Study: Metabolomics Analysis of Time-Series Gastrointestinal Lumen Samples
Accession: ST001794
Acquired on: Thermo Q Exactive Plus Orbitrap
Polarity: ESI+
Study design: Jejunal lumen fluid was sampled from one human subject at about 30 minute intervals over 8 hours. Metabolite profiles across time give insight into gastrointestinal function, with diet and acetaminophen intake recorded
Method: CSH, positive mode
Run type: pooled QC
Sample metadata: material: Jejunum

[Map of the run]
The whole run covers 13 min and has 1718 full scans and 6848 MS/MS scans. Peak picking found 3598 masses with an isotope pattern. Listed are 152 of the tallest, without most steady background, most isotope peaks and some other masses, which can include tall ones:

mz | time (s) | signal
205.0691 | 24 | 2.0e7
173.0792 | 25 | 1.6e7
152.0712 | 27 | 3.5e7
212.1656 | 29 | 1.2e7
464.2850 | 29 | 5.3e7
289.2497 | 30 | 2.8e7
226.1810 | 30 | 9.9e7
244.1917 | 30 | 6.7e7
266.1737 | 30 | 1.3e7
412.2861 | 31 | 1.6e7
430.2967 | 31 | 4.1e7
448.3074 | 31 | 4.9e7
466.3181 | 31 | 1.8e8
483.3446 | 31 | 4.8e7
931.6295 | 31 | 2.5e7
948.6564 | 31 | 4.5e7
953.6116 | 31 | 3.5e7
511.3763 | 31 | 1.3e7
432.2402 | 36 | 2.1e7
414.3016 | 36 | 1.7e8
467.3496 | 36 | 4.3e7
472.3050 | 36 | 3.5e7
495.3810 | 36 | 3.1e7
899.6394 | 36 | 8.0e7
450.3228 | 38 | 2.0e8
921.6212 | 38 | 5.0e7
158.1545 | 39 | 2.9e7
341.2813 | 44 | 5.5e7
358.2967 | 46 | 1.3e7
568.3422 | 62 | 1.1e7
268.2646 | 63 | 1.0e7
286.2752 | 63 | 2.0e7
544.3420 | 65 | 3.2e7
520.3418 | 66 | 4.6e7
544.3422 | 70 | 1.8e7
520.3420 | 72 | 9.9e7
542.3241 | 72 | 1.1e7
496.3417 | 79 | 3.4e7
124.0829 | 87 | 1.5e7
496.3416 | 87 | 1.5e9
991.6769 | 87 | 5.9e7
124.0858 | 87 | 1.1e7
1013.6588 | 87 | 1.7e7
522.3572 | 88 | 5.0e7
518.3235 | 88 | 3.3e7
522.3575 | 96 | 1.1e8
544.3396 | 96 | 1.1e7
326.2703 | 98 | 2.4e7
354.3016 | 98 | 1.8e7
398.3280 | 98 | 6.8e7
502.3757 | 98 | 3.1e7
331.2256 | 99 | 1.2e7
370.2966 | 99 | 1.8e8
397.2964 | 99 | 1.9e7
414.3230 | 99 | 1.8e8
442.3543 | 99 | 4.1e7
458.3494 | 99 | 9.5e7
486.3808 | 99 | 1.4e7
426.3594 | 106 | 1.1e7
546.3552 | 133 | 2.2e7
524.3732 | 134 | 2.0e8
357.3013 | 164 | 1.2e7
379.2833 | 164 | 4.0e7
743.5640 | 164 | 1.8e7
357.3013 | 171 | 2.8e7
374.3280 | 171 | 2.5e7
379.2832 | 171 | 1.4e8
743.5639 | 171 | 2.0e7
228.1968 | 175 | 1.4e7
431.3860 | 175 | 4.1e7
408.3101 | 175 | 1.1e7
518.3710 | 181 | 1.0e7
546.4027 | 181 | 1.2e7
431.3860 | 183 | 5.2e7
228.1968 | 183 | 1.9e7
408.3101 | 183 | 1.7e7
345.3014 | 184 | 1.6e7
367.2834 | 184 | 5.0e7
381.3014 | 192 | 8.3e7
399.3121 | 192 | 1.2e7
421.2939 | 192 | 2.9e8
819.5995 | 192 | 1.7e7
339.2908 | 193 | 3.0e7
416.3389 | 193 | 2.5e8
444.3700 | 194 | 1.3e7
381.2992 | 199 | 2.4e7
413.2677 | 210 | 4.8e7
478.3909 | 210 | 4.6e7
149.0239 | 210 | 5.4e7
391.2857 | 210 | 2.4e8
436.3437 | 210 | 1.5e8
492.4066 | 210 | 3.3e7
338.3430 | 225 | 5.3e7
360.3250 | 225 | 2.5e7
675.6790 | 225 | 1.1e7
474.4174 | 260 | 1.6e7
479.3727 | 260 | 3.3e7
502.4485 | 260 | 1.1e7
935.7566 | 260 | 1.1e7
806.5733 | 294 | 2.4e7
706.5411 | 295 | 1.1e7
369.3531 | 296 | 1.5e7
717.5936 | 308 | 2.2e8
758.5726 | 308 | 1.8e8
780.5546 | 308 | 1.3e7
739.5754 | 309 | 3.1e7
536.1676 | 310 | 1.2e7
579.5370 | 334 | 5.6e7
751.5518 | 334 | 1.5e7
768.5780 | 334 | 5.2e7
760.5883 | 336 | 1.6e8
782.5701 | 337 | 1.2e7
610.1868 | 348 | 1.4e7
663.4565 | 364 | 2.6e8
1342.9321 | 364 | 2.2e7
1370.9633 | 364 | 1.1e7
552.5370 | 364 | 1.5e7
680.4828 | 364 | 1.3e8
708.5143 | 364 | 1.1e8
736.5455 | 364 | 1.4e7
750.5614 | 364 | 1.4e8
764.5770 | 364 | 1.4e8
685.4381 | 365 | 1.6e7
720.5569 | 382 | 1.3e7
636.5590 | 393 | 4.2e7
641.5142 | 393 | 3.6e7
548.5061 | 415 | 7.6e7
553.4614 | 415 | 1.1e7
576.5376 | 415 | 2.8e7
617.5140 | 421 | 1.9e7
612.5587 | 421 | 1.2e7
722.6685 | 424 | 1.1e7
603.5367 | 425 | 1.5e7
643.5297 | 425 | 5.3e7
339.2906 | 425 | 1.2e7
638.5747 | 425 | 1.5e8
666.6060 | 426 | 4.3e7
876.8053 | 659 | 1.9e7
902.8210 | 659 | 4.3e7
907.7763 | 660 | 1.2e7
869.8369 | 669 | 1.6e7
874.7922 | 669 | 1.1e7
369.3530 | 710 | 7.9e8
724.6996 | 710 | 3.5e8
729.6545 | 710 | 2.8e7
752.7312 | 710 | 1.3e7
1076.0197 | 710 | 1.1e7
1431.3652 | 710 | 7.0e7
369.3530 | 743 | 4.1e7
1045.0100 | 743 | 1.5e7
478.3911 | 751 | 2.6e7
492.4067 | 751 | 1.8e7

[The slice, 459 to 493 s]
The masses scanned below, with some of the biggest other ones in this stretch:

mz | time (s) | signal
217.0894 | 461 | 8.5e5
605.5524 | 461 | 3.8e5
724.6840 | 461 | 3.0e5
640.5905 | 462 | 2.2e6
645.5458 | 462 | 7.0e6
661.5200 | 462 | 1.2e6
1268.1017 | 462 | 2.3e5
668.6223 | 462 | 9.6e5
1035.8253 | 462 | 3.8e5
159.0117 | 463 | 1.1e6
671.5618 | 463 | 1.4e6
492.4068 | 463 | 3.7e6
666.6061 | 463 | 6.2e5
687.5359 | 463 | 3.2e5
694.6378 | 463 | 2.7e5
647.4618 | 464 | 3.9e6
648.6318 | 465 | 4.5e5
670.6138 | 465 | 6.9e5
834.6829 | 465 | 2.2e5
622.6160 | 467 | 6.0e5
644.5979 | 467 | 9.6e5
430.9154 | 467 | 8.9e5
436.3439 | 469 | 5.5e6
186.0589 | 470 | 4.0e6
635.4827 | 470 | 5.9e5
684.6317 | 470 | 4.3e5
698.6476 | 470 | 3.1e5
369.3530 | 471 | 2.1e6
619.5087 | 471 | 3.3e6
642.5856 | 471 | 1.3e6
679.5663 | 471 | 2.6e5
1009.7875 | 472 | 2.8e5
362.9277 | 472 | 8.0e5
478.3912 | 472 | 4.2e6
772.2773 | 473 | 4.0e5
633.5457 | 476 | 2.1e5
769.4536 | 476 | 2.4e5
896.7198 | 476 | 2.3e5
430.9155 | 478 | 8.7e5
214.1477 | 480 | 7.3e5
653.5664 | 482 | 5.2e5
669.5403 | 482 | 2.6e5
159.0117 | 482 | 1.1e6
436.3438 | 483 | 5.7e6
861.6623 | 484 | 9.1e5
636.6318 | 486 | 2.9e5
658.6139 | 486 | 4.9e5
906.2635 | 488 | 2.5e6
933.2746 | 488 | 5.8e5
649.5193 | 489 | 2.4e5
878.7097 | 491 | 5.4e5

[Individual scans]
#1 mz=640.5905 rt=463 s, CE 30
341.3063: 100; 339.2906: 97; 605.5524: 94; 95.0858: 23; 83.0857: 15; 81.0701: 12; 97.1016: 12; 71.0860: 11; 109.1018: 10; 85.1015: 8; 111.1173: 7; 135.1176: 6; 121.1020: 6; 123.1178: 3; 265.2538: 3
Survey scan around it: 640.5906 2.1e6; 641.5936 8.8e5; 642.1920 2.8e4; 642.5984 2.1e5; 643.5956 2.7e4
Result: Lipid: DG 18:0_18:1 (C39H74O5, [M+NH4]+).
Peaks: m/z 605.5524 C39H73O4+ | m/z 341.3063 C21H41O3+ | m/z 339.2906 C21H39O3+ | m/z 135.1176 C10H15+ | m/z 121.1020 C9H13+ | m/z 111.1173 C8H15+ | m/z 109.1018 C8H13+ | m/z 97.1016 C7H13+ | m/z 95.0858 C7H11+ | m/z 85.1015 C6H13+ | m/z 83.0857 C6H11+ | m/z 81.0701 C6H9+ | m/z 71.0860 C5H11+

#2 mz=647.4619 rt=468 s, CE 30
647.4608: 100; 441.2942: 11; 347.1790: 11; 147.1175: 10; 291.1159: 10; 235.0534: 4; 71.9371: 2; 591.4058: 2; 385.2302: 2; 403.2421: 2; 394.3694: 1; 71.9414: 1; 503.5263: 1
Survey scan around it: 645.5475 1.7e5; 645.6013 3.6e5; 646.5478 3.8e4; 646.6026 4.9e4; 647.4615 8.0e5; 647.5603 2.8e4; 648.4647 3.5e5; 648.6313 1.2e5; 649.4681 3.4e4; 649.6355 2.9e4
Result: [M+H]+ of C42H63O3P; best candidate, uncertain: Irgafos 168, CC(C)(C)c1ccc(OP(Oc2ccc(C(C)(C)C)cc2C(C)(C)C)Oc2ccc(C(C)(C)C)cc2C(C)(C)C)c(C(C)(C)C)c1.
Peaks: m/z 647.4608 precursor | m/z 403.2421 C24H36O3P+ | m/z 347.1790 C20H28O3P+ | m/z 291.1159 C16H20O3P+ | m/z 235.0534 C12H12O3P+ | m/z 147.1175 C11H15+
Chance of each structure for C42H63O3P [M+H]+: Irgafos 168, CC(C)(C)c1ccc(OP(Oc2ccc(C(C)(C)C)cc2C(C)(C)C)Oc2ccc(C(C)(C)C)cc2C(C)(C)C)c(C(C)(C)C)c1 0.62 | tris(3,5-ditert-butylphenyl) phosphite, CC(C)(C)c1cc(OP(Oc2cc(C(C)(C)C)cc(C(C)(C)C)c2)Oc2cc(C(C)(C)C)cc(C(C)(C)C)c2)cc(C(C)(C)C)c1 0.04 | something else 0.34

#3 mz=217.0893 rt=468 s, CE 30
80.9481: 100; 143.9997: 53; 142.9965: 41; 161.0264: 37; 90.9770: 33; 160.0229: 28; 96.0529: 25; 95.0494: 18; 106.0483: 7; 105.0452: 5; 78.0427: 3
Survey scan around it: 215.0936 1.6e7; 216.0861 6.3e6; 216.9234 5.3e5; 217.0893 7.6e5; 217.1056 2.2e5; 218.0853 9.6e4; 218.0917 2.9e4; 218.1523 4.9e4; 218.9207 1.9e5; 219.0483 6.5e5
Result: Precursor loses C4H8 to 161.0264. By mass alone: 95.0494 C6H7O+. The spectrum may be mixed.

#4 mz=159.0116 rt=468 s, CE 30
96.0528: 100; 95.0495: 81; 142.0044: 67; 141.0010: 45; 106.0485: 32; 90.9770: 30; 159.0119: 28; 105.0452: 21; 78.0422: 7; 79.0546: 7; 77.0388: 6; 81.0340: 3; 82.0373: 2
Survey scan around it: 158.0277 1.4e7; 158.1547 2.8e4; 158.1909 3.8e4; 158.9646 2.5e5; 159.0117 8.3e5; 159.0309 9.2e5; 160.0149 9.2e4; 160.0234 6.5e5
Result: Ion formula C6H7O3S+; adduct and structure open. Much of the strong signal is not assigned to this ion. The spectrum may be mixed.

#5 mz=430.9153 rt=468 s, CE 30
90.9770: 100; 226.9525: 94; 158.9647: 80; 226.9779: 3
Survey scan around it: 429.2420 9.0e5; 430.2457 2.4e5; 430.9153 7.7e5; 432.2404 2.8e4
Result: Likely salt cluster ion.

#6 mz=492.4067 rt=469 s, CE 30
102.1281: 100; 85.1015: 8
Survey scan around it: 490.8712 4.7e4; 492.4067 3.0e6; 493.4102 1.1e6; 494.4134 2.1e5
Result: Best ion formula, uncertain: C30H54NO4+.
Peaks: m/z 85.1015 C6H13+

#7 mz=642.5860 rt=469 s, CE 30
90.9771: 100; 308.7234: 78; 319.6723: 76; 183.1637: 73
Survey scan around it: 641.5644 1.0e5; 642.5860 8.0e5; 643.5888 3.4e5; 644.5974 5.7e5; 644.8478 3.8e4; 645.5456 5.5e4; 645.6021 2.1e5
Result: Likely inorganic or metal-containing ion.

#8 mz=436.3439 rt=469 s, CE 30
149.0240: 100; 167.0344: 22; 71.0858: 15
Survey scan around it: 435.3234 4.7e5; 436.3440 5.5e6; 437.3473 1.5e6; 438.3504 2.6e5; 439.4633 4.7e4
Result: Ion C26H46NO4+, likely [M+NH4]+ of C26H42O4; structure open.
Peaks: m/z 167.0344 C8H7O4+ | m/z 149.0240 C8H5O3+ | m/z 71.0858 C5H11+
Chance of each structure for C26H42O4 [M+NH4]+: Dinonyl phthalate, CCCCCCCCCOC(=O)c1ccccc1C(=O)OCCCCCCCCC 0.11 | Octyl decyl phthalate, CCCCCCCCCCOC(=O)c1ccccc1C(=O)OCCCCCCCC 0.05 | 1-O-heptyl 2-O-undecyl benzene-1,2-dicarboxylate, CCCCCCCCCCCOC(=O)c1ccccc1C(=O)OCCCCCCC 0.04 | bis(2-ethylheptyl) benzene-1,2-dicarboxylate, CCCCCC(CC)COC(=O)c1ccccc1C(=O)OCC(CC)CCCCC 0.03 | something else 0.77

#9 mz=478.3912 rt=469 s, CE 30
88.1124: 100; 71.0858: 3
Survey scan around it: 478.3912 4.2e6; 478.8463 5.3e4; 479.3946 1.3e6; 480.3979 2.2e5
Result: Best ion formula, uncertain: C29H52NO4+.
Peaks: m/z 88.1124 C5H14N+

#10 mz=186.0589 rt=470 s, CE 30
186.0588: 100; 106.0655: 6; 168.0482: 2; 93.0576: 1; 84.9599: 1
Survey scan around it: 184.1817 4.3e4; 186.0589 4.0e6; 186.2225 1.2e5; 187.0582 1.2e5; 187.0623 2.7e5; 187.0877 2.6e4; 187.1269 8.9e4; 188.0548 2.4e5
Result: Best ion formula, uncertain: C8H12NO2S+. The call may need more than this one scan.
Peaks: m/z 186.0588 precursor | m/z 168.0482 C8H10NOS+ | m/z 106.0655 C7H8N+ | m/z 93.0576 C6H7N+•

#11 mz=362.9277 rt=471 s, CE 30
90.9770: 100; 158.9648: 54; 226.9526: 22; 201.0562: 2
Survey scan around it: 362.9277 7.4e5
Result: Likely salt cluster ion.

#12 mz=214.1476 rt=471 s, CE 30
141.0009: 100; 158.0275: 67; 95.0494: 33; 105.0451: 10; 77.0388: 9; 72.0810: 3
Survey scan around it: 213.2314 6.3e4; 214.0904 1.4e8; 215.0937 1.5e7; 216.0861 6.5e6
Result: Unknown. The spectrum may be mixed.

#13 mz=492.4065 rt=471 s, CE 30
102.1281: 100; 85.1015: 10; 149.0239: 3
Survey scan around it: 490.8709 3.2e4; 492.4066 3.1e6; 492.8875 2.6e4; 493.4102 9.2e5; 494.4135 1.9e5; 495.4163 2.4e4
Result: Best ion formula, uncertain: C30H54NO4+.
Peaks: m/z 85.1015 C6H13+

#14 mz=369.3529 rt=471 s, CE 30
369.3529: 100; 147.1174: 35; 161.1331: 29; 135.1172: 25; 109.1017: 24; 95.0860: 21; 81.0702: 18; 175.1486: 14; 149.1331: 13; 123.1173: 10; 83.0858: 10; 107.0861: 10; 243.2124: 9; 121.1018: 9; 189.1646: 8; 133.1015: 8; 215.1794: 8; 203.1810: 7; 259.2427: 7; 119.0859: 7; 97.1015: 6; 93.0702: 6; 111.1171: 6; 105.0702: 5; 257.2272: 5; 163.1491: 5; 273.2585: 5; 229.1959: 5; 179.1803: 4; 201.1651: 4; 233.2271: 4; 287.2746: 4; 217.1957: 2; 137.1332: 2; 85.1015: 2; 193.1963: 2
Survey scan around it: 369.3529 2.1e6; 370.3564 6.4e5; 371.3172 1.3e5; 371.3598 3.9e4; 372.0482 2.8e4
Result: Ion formula C27H45+; adduct and structure open.
Peaks: m/z 369.3529 precursor | m/z 287.2746 C21H35+ | m/z 273.2585 C20H33+ | m/z 259.2427 C19H31+ | m/z 257.2272 C19H29+ | m/z 243.2124 C18H27+ | m/z 233.2271 C17H29+ | m/z 229.1959 C17H25+ | m/z 217.1957 C16H25+ | m/z 215.1794 C16H23+ | m/z 203.1810 C15H23+ | m/z 201.1651 C15H21+ | m/z 193.1963 C14H25+ | m/z 189.1646 C14H21+ | m/z 179.1803 C13H23+ | m/z 175.1486 C13H19+ | m/z 163.1491 C12H19+ | m/z 161.1331 C12H17+ | m/z 149.1331 C11H17+ | m/z 147.1174 C11H15+ | m/z 137.1332 C10H17+ | m/z 135.1172 C10H15+ | m/z 133.1015 C10H13+ | m/z 123.1173 C9H15+ | m/z 121.1018 C9H13+ | m/z 119.0859 C9H11+ | m/z 111.1171 C8H15+ | m/z 109.1017 C8H13+ | m/z 107.0861 C8H11+ | m/z 105.0702 C8H9+ | m/z 97.1015 C7H13+ | m/z 95.0860 C7H11+ | m/z 93.0702 C7H9+ | m/z 85.1015 C6H13+ | m/z 83.0858 C6H11+ | m/z 81.0702 C6H9+

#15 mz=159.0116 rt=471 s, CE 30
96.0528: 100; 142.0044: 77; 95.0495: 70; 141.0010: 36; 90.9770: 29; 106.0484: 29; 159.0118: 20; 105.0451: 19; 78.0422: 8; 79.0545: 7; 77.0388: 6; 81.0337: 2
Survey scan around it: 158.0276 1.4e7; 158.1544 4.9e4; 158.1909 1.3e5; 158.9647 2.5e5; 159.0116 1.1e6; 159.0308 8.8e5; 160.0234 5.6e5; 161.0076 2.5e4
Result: Ion formula C6H7O3S+; adduct and structure open. Much of the strong signal is not assigned to this ion. The spectrum may be mixed.

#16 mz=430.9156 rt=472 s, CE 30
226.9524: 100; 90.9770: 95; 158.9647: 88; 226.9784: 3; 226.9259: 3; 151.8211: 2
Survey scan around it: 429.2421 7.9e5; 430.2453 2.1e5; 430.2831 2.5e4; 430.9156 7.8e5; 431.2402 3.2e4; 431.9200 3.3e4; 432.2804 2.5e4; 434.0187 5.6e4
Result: Likely salt cluster ion.

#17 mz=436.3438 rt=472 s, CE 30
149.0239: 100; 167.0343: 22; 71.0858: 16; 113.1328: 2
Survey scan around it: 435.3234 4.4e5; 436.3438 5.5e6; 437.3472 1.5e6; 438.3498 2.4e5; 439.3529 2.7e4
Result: Ion C26H46NO4+, likely [M+NH4]+ of C26H42O4; structure open.
Peaks: m/z 167.0343 C8H7O4+ | m/z 149.0239 C8H5O3+ | m/z 71.0858 C5H11+
Chance of each structure for C26H42O4 [M+NH4]+: Dinonyl phthalate, CCCCCCCCCOC(=O)c1ccccc1C(=O)OCCCCCCCCC 0.11 | Octyl decyl phthalate, CCCCCCCCCCOC(=O)c1ccccc1C(=O)OCCCCCCCC 0.05 | 1-O-heptyl 2-O-undecyl benzene-1,2-dicarboxylate, CCCCCCCCCCCOC(=O)c1ccccc1C(=O)OCCCCCCC 0.04 | bis(2-ethylheptyl) benzene-1,2-dicarboxylate, CCCCCC(CC)COC(=O)c1ccccc1C(=O)OCC(CC)CCCCC 0.03 | something else 0.77

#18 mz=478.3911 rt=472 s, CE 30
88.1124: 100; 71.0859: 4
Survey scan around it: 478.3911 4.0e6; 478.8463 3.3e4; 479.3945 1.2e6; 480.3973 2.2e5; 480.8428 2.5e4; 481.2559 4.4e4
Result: Best ion formula, uncertain: C29H52NO4+.
Peaks: m/z 88.1124 C5H14N+

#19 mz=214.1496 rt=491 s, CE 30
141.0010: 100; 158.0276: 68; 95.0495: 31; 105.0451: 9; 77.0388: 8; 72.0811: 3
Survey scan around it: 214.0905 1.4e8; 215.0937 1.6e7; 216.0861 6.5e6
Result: Unknown. The spectrum may be mixed.

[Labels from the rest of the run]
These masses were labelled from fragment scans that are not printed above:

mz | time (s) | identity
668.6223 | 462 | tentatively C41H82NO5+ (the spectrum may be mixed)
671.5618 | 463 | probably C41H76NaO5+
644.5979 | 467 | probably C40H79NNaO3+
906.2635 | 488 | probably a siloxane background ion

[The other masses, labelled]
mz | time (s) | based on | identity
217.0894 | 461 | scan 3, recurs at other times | unlabelled (perhaps background, or a peak's tail)
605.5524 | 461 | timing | probably [M+H-H2O]+ of the molecule that gives 640.5905 (DG 18:0_18:1)
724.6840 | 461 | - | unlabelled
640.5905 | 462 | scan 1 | DG 18:0_18:1, C39H74O5 [M+NH4]+
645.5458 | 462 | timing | probably [M+Na]+ of the molecule that gives 640.5905 (DG 18:0_18:1)
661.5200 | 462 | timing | probably [M+K]+ of the molecule that gives 640.5905 (DG 18:0_18:1)
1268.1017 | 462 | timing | probably [2M+Na]+ of the molecule that gives 640.5905 (DG 18:0_18:1)
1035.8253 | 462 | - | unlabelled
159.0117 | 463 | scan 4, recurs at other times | probably C6H7O3S+ (the spectrum may be mixed) (perhaps background, or a peak's tail)
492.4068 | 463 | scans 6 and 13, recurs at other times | tentatively C30H54NO4+ (perhaps background, or a peak's tail)
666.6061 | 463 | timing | probably [M+NH4]+ of the molecule that gives 671.5618 (C41H76O5)
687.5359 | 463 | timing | probably [M+K]+ of the molecule that gives 671.5618 (C41H76O5)
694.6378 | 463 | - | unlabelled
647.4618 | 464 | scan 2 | tentatively Irgafos 168, C42H63O3P [M+H]+, usually a lab contaminant
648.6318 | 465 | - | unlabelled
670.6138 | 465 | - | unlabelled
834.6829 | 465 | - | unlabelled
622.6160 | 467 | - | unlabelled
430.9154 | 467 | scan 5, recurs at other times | probably a salt cluster ion (perhaps background, or a peak's tail)
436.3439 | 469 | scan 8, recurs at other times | probably C26H42O4 [M+NH4]+ (perhaps background, or a peak's tail)
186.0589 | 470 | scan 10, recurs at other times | tentatively C8H12NO2S+ (perhaps background, or a peak's tail)
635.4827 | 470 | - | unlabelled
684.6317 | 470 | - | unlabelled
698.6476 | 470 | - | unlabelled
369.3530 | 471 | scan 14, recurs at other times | C27H45+ (perhaps background, or a peak's tail)
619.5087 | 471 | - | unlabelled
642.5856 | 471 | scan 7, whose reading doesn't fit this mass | unlabelled
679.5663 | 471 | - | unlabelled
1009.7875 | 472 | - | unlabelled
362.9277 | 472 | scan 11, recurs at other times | probably a salt cluster ion (perhaps background, or a peak's tail)
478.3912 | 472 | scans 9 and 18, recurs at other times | tentatively C29H52NO4+ (perhaps background, or a peak's tail)
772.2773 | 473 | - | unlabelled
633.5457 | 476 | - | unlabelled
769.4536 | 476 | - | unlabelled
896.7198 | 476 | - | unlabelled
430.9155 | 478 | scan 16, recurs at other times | probably a salt cluster ion (perhaps background, or a peak's tail)
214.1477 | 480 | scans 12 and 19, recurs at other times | unlabelled (perhaps background, or a peak's tail)
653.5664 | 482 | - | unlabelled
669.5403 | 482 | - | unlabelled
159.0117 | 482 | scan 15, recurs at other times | probably C6H7O3S+ (the spectrum may be mixed) (perhaps background, or a peak's tail)
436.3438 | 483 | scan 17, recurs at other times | probably C26H42O4 [M+NH4]+ (perhaps background, or a peak's tail)
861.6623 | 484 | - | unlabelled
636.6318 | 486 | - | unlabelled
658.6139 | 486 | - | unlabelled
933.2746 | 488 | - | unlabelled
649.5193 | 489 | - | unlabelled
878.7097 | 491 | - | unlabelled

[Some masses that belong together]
- At 462 s, 5 masses probably come from one molecule, DG 18:0_18:1 (C39H74O5): 640.5905 [M+NH4]+, 645.5458 [M+Na]+, 661.5200 [M+K]+, 605.5524 [M+H-H2O]+ and 1268.1017 [2M+Na]+.
- At 463 s, 3 masses probably come from one molecule, C41H76O5: 671.5618 [M+Na]+, 666.6061 [M+NH4]+ and 687.5359 [M+K]+.